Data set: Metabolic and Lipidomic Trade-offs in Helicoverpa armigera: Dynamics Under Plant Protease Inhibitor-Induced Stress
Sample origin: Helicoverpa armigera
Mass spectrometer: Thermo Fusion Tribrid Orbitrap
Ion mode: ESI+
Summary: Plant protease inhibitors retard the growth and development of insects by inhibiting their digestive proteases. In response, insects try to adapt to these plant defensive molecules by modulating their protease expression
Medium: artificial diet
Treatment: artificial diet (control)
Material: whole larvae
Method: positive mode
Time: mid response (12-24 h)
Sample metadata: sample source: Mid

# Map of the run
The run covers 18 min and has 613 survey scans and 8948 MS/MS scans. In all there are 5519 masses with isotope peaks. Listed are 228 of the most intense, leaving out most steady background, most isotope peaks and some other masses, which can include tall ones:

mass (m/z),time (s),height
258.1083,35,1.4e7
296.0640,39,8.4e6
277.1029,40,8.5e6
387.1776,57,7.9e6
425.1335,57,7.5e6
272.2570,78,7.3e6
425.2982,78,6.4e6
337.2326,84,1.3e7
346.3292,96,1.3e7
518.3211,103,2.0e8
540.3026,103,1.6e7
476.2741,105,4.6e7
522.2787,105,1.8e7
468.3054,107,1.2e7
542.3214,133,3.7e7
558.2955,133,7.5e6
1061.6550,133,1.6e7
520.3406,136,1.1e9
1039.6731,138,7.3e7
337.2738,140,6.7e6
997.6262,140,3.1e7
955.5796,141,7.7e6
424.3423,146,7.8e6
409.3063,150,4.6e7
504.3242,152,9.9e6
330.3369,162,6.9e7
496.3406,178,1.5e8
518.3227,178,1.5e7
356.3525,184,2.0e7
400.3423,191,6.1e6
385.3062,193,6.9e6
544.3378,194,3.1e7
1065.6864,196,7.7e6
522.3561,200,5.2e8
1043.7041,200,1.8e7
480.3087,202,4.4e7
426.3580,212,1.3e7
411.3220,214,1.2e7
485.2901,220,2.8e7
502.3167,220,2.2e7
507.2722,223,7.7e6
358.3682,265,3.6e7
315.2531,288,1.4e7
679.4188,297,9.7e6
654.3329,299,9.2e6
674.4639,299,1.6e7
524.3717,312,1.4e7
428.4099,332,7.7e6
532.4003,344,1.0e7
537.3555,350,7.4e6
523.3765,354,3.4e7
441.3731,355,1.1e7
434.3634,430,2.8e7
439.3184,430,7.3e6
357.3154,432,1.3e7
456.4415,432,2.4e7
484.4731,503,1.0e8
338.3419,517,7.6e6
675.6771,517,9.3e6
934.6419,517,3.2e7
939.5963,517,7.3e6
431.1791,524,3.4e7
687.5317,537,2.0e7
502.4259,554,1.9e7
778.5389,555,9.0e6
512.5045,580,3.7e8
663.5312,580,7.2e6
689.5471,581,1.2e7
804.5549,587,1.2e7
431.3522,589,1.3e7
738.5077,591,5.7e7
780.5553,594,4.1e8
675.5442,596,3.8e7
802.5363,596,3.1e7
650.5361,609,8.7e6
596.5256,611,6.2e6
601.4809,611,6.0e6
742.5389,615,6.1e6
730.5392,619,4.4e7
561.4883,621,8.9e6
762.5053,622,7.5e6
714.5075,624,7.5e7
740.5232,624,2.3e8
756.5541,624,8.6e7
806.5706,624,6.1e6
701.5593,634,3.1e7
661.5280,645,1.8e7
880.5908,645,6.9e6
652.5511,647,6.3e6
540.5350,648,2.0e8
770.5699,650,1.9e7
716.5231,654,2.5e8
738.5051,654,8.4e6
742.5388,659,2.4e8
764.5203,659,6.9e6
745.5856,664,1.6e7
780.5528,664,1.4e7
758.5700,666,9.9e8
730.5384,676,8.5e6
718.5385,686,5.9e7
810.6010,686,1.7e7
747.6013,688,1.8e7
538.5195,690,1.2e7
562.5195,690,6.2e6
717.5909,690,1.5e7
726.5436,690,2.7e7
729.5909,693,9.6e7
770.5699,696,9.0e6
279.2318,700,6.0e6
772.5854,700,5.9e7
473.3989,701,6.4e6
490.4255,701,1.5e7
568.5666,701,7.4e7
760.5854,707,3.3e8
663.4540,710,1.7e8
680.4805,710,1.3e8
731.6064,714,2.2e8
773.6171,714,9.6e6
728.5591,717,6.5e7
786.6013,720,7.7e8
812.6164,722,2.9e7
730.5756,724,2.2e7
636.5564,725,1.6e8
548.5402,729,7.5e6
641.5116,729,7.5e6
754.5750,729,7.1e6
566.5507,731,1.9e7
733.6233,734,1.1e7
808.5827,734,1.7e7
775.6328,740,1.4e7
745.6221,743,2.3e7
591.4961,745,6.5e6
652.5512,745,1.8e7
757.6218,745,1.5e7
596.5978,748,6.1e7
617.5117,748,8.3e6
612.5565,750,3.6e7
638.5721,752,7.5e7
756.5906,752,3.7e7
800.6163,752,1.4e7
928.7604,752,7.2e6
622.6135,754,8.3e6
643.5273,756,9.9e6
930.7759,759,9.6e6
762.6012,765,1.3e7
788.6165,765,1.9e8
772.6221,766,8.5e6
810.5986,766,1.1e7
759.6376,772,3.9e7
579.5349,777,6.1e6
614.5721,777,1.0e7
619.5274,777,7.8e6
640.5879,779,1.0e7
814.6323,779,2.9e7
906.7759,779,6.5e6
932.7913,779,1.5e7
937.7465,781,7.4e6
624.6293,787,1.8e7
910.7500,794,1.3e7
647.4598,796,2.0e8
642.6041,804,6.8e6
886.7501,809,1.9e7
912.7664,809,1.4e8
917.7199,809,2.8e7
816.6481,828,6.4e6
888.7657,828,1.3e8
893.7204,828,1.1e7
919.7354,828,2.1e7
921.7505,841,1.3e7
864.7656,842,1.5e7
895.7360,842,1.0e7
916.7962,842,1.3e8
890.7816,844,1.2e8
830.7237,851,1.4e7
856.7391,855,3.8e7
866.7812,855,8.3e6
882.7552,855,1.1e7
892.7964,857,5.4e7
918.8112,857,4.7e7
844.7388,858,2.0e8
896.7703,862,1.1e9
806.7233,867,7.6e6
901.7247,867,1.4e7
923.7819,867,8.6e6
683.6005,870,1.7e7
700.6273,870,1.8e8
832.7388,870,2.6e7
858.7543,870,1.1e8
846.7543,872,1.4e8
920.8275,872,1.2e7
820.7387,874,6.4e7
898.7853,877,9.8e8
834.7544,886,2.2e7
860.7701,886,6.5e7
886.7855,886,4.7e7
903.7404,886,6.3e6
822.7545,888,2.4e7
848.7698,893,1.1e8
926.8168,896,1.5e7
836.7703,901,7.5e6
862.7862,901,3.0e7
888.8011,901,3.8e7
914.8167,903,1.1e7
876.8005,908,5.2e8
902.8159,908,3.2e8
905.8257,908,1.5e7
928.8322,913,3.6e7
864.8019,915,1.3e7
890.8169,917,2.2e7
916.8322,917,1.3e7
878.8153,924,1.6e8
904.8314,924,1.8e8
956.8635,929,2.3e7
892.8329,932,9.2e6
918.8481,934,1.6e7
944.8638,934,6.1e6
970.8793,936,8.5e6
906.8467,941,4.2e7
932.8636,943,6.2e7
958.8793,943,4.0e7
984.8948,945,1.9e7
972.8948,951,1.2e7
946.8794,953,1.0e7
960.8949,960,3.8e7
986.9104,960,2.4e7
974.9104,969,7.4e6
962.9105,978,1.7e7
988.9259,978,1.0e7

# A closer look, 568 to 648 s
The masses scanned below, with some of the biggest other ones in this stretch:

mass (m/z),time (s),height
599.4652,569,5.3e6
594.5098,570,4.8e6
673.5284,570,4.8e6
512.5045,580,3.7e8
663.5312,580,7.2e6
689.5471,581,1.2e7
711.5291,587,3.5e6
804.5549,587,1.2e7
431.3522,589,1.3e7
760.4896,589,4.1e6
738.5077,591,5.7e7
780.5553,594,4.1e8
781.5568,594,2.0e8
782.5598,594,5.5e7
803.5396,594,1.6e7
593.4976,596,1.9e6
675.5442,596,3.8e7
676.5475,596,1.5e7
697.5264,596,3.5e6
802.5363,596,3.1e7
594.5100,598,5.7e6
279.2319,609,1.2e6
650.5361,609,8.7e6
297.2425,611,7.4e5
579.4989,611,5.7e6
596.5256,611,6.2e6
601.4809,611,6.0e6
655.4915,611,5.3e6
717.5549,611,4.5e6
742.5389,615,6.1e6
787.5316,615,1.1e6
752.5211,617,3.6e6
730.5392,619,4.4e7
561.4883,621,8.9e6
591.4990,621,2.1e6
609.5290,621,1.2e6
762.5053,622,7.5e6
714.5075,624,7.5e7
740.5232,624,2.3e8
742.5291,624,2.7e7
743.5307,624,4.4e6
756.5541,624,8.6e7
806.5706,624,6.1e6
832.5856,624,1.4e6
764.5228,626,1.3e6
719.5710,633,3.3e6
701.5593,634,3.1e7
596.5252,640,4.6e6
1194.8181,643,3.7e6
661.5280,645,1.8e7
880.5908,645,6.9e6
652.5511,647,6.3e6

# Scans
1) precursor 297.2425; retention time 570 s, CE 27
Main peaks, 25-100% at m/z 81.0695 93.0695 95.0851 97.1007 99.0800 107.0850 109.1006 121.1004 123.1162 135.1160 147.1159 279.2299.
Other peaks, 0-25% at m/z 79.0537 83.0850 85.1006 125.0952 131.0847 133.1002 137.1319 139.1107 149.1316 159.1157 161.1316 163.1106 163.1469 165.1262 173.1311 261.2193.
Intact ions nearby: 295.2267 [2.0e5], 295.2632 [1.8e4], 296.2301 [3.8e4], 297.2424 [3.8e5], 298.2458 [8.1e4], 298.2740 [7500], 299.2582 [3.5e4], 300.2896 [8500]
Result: Ion formula C18H33O3+; adduct and structure open.
Annotated peaks:
79.0537 C6H7+
81.0695 C6H9+
83.0850 C6H11+
85.1006 C6H13+
93.0695 C7H9+
95.0851 C7H11+
97.1007 C7H13+
99.0800 C6H11O+
107.0850 C8H11+
109.1006 C8H13+
121.1004 C9H13+
123.1162 C9H15+
125.0952 C8H13O+
131.0847 C10H11+
133.1002 C10H13+
135.1160 C10H15+
137.1319 C10H17+
139.1107 C9H15O+
147.1159 C11H15+
149.1316 C11H17+
159.1157 C12H15+
161.1316 C12H17+
163.1106 C11H15O+
163.1469 C12H19+
165.1262 C11H17O+
261.2193 C18H29O+ loss of 2 H2O
279.2299 C18H31O2+ loss of H2O

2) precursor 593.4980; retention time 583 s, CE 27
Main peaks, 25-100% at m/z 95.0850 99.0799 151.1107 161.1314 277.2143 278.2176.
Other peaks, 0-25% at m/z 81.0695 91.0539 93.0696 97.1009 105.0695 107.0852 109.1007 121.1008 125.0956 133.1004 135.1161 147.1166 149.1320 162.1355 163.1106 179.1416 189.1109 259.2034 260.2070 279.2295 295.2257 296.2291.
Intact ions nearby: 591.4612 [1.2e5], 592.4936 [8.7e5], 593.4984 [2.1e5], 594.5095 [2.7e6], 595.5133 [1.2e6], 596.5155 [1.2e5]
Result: Fragments with one fitting formula: 163.1106 C11H15O+, 161.1314 C12H17+, 151.1107 C10H15O+, 149.1320 C11H17+, 147.1166 C11H15+, 135.1161 C10H15+, 133.1004 C10H13+, 125.0956 C8H13O+, 121.1008 C9H13+, 109.1007 C8H13+, 107.0852 C8H11+, 105.0695 C8H9+, 99.0799 C6H11O+, 97.1009 C7H13+, 95.0850 C7H11+, 93.0696 C7H9+, 91.0539 C7H7+, 81.0695 C6H9+.

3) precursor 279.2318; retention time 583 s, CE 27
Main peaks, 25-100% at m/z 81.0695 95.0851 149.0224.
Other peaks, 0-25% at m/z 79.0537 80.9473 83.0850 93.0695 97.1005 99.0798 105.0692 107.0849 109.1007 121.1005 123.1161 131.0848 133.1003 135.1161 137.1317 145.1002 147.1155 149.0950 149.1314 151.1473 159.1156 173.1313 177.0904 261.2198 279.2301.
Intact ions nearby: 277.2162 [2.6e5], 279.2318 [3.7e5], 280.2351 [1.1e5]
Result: Ion formula C18H31O2+; adduct and structure open. May be an in-source fragment.
Annotated peaks:
79.0537 C6H7+
81.0695 C6H9+
83.0850 C6H11+
93.0695 C7H9+
95.0851 C7H11+
105.0692 C8H9+
107.0849 C8H11+
109.1007 C8H13+
121.1005 C9H13+
123.1161 C9H15+
133.1003 C10H13+
135.1161 C10H15+
137.1317 C10H17+
145.1002 C11H13+
147.1155 C11H15+
149.1314 C11H17+
279.2301 C18H31O2+ (precursor)

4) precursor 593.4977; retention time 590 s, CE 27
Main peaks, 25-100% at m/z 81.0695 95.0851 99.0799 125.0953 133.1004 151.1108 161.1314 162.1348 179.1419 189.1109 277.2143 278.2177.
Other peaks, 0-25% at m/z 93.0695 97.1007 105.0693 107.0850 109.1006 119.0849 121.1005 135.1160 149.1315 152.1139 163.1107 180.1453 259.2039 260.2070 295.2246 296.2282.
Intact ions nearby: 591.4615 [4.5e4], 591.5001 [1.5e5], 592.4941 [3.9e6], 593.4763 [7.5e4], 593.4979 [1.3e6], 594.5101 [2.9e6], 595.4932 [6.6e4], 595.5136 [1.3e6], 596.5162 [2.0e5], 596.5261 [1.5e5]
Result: Fragments with one fitting formula: 163.1107 C11H15O+, 161.1314 C12H17+, 151.1108 C10H15O+, 149.1315 C11H17+, 135.1160 C10H15+, 133.1004 C10H13+, 125.0953 C8H13O+, 121.1005 C9H13+, 119.0849 C9H11+, 109.1006 C8H13+, 107.0850 C8H11+, 105.0693 C8H9+, 99.0799 C6H11O+, 97.1007 C7H13+, 95.0851 C7H11+, 93.0695 C7H9+, 81.0695 C6H9+.

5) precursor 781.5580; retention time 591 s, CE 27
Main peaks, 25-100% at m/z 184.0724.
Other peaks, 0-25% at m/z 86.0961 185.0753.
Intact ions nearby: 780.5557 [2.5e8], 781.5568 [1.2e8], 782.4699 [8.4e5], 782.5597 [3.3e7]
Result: Lipid PC 36:5 (C44H78NO8P, [M+H]+); chains and positions are not fixed. The selected precursor is its M+1 isotope peak.

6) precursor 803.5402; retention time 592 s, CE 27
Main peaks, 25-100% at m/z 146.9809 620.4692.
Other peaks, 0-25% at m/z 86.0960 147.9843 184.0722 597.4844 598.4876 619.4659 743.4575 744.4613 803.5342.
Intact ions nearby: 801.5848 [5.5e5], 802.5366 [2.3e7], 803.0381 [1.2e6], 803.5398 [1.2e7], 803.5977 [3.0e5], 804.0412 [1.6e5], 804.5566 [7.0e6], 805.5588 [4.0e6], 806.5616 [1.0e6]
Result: Lipid PC 36:5 (C44H78NO8P, [M+Na]+); chains and positions are not fixed. The selected precursor is its M+1 isotope peak.

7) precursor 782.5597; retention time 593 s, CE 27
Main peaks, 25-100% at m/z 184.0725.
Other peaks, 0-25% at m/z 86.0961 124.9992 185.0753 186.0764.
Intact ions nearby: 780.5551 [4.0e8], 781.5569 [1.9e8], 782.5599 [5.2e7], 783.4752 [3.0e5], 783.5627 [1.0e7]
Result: Likely the lipid PC 36:5 (C44H78NO8P, [M+H]+). The selected precursor is its M+2 isotope peak.

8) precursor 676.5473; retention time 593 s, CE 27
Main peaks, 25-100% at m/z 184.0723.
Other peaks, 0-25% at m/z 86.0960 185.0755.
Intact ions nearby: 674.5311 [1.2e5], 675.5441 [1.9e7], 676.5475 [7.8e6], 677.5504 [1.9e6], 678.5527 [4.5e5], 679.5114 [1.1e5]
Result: Lipid SM 32:1;O2 (C37H75N2O6P, [M+H]+); chains and positions are not fixed. The selected precursor is its M+1 isotope peak.

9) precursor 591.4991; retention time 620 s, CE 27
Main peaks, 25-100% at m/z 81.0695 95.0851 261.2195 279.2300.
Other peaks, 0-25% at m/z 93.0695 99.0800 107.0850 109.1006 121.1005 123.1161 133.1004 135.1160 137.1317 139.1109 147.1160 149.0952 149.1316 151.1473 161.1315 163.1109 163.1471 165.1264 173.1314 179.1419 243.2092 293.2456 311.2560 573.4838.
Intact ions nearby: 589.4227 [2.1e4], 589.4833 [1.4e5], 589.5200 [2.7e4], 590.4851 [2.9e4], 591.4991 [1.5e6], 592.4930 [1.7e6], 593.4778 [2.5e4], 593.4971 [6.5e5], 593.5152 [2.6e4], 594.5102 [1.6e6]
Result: Tentative composition C37H67O5+.
Annotated peaks:
81.0695 C6H9+
93.0695 C7H9+
95.0851 C7H11+
99.0800 C6H11O+
107.0850 C8H11+
109.1006 C8H13+
121.1005 C9H13+
123.1161 C9H15+
133.1004 C10H13+
135.1160 C10H15+
137.1317 C10H17+
139.1109 C9H15O+
147.1160 C11H15+
149.0952 C10H13O+
149.1316 C11H17+
151.1473 C11H19+
161.1315 C12H17+
163.1109 C11H15O+
163.1471 C12H19+
165.1264 C11H17O+
173.1314 C13H17+
179.1419 C12H19O+
243.2092 C18H27+
261.2195 C18H29O+
279.2300 C18H31O2+
293.2456 C19H33O2+
311.2560 C19H35O3+
573.4838 C37H65O4+ loss of H2O

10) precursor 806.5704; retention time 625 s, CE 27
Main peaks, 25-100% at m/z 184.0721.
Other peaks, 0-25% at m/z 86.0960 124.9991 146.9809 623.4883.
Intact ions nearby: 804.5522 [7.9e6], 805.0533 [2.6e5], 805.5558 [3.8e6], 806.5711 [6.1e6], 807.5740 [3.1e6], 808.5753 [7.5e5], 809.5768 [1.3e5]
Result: Ion C46H81NO8P+, likely [M+H]+ of C46H80NO8P; structure open. Class: Glycerophospholipids.
Annotated peaks:
86.0960 C5H12N+
184.0721 C5H15NO4P+

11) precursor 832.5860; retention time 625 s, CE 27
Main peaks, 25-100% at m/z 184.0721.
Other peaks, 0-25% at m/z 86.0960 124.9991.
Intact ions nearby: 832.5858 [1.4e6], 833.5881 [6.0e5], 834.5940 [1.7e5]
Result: Ion C48H83NO8P+, likely [M+H]+ of C48H82NO8P; structure open.
Annotated peaks:
184.0721 C5H15NO4P+

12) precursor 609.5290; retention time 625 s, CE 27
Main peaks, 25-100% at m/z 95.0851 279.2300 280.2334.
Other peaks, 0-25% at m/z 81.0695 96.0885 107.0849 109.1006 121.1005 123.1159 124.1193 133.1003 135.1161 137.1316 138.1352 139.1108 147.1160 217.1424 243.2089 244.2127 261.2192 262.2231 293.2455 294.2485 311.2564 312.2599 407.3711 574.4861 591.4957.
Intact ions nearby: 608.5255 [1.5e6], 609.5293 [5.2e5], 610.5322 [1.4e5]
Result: Ion C37H70NO5+, likely [M+NH4]+ of C37H66O5; structure open. The selected precursor is its M+1 isotope peak.

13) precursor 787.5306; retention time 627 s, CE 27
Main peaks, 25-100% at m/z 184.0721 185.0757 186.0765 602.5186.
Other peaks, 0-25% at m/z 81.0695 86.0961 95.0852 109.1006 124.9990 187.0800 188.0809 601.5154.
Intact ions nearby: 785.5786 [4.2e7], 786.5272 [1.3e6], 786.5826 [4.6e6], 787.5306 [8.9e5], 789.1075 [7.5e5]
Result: Ion formula C42H77NO10P+; adduct and structure open. The selected precursor is its M+1 isotope peak.

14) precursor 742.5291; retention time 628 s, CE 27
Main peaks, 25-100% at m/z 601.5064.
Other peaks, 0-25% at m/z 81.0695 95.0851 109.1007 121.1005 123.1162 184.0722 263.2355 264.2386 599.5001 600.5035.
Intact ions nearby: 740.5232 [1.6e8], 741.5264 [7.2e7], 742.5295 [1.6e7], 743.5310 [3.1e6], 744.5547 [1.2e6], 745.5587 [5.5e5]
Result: Tentative composition C41H75NO8P+. The selected precursor is its M+2 isotope peak.

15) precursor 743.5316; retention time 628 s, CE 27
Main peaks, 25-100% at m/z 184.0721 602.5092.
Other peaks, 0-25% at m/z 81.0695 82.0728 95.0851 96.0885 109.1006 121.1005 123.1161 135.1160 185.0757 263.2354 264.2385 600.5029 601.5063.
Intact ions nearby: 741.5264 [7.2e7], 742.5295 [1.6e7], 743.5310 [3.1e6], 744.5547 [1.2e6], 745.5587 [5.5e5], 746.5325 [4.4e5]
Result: Precursor loses C2H8NO4P to 602.5092. Fragments with one fitting formula: 95.0851 C7H11+, 81.0695 C6H9+. Ranked ion formulas (unconfirmed): C40H76N2O8P+, score 0.09.

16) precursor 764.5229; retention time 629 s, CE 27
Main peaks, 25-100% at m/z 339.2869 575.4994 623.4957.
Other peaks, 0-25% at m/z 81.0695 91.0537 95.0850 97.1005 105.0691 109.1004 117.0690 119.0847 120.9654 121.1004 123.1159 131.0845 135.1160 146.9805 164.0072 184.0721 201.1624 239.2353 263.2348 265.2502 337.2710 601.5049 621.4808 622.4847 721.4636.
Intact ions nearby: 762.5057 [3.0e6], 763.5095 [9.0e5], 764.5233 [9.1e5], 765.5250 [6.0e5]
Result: Tentative composition C41H76NNaO8P+.
Annotated peaks:
81.0695 C6H9+
95.0850 C7H11+
109.1004 C8H13+
121.1004 C9H13+
135.1160 C10H15+
164.0072 C2H8NNaO4P+
339.2869 C21H39O3+
623.4957 C39H68NaO4+

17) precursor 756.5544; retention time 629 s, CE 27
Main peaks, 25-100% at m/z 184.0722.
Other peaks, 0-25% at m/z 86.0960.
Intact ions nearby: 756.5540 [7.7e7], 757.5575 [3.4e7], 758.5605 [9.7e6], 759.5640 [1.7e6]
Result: Ion C42H79NO8P+, likely [M+H]+ of C42H78NO8P; structure open. Class: Glycerophospholipids.
Annotated peaks:
184.0722 C5H15NO4P+

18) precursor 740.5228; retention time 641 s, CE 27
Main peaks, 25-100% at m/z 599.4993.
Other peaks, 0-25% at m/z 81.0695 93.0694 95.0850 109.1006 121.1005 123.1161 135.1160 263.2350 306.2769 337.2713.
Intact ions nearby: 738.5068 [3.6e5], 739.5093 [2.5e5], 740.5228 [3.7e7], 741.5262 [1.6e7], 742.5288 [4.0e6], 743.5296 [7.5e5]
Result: phosphatidylethanolamine; PE 36:4; C41H74NO8P; [M+H]+.
Annotated peaks:
81.0695 C6H9+
95.0850 C7H11+
263.2350 C18H31O+
599.4993 C39H67O4+

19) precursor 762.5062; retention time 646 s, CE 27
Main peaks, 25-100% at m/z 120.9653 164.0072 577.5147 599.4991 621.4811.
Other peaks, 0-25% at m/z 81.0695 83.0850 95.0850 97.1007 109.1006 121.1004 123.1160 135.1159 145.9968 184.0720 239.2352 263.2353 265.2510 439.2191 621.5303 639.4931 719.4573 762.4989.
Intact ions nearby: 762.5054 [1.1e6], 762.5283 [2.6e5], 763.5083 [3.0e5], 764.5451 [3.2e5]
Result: Comes out with scan 18, and the two masses fit one molecule, C41H74NO8P, as [M+H]+ there and [M+Na]+ here. The ion is then C41H74NNaO8P+.
Annotated peaks:
95.0850 C7H11+
109.1006 C8H13+
164.0072 C2H8NNaO4P+
439.2191 C21H37NaO6P+
621.4811 C39H66NaO4+
719.4573 C39H69NaO8P+ loss of C2H5N
762.4989 C41H74NNaO8P+ (precursor)

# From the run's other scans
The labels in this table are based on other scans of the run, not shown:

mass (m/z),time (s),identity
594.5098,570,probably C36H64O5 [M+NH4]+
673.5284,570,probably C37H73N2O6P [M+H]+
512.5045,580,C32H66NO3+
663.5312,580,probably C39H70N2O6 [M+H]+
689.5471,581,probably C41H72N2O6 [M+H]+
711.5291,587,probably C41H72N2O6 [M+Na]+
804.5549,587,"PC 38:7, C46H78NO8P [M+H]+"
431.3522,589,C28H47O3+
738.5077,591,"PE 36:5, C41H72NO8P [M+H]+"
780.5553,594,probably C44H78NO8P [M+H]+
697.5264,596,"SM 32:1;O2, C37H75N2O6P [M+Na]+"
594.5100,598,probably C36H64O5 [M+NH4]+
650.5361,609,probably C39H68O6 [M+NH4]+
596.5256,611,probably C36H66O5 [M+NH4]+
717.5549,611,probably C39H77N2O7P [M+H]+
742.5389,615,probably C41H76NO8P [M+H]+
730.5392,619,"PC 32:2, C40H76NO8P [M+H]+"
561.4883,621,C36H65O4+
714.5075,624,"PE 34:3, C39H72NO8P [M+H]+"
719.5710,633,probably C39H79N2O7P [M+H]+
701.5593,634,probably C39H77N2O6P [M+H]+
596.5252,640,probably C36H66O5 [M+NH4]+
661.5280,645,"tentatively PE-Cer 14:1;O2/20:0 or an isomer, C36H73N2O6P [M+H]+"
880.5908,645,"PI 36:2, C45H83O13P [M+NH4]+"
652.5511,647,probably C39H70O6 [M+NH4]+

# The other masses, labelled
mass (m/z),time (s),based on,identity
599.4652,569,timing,probably [M+Na]+ of the molecule that gives 594.5098 (C36H64O5)
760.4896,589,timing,probably [M+Na]+ of the molecule that gives 738.5077 (PE 36:5)
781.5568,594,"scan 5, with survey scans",probably an isotope peak of 780.5553
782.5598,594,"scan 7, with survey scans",probably an isotope peak of 780.5553
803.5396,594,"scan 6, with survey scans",probably an isotope peak of 802.5363
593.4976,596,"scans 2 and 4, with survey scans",probably an isotope peak of 592.4940
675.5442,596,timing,probably [M+H]+ of the molecule that gives 697.5264 (SM 32:1;O2)
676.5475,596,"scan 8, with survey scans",probably an isotope peak of 675.5442
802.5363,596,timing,probably [M+Na]+ of the molecule that gives 780.5553 (C44H78NO8P)
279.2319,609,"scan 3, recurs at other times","C18H31O2+ (perhaps background, or a peak's tail)"
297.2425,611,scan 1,C18H33O3+
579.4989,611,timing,probably [M+H]+ of the molecule that gives 596.5256 (C36H66O5)
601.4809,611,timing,probably [M+Na]+ of the molecule that gives 596.5256 (C36H66O5)
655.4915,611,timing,probably [M+Na]+ of the molecule that gives 650.5361 (C39H68O6)
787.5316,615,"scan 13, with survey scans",probably an isotope peak of 786.5281
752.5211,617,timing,probably [M+Na]+ of the molecule that gives 730.5392 (PC 32:2)
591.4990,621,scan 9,tentatively C37H67O5+
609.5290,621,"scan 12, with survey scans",probably an isotope peak of 608.5255
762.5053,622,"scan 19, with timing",probably [M+Na]+ of the molecule that gives 740.5232 (PE 36:4)
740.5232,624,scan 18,"PE 36:4, C41H74NO8P [M+H]+"
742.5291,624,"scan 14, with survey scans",probably an isotope peak of 740.5232
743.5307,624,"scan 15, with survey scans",probably an isotope peak of 740.5232
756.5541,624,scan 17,probably C42H78NO8P [M+H]+
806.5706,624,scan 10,probably C46H80NO8P [M+H]+
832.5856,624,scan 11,probably C48H82NO8P [M+H]+
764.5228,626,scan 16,tentatively C41H76NNaO8P+
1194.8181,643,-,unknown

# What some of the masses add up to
- At 570 s, 2 masses probably come from one molecule, C36H64O5: 594.5098 [M+NH4]+ and 599.4652 [M+Na]+.
- At 591 s, 2 masses probably come from one molecule, PE 36:5 (C41H72NO8P): 738.5077 [M+H]+ and 760.4896 [M+Na]+.
- At 594 s, 2 masses probably come from one molecule, C44H78NO8P: 780.5553 [M+H]+ and 802.5363 [M+Na]+.
- At 596 s, 2 masses probably come from one molecule, SM 32:1;O2 (C37H75N2O6P): 697.5264 [M+Na]+ and 675.5442 [M+H]+.
- At 609 s, 2 masses probably come from one molecule, C39H68O6: 650.5361 [M+NH4]+ and 655.4915 [M+Na]+.
- At 611 s, 3 masses probably come from one molecule, C36H66O5: 596.5256 [M+NH4]+, 579.4989 [M+H]+ and 601.4809 [M+Na]+.
- At 619 s, 2 masses probably come from one molecule, PC 32:2 (C40H76NO8P): 730.5392 [M+H]+ and 752.5211 [M+Na]+.
- At 624 s, 2 masses probably come from one molecule, PE 36:4 (C41H74NO8P): 740.5232 [M+H]+ and 762.5053 [M+Na]+.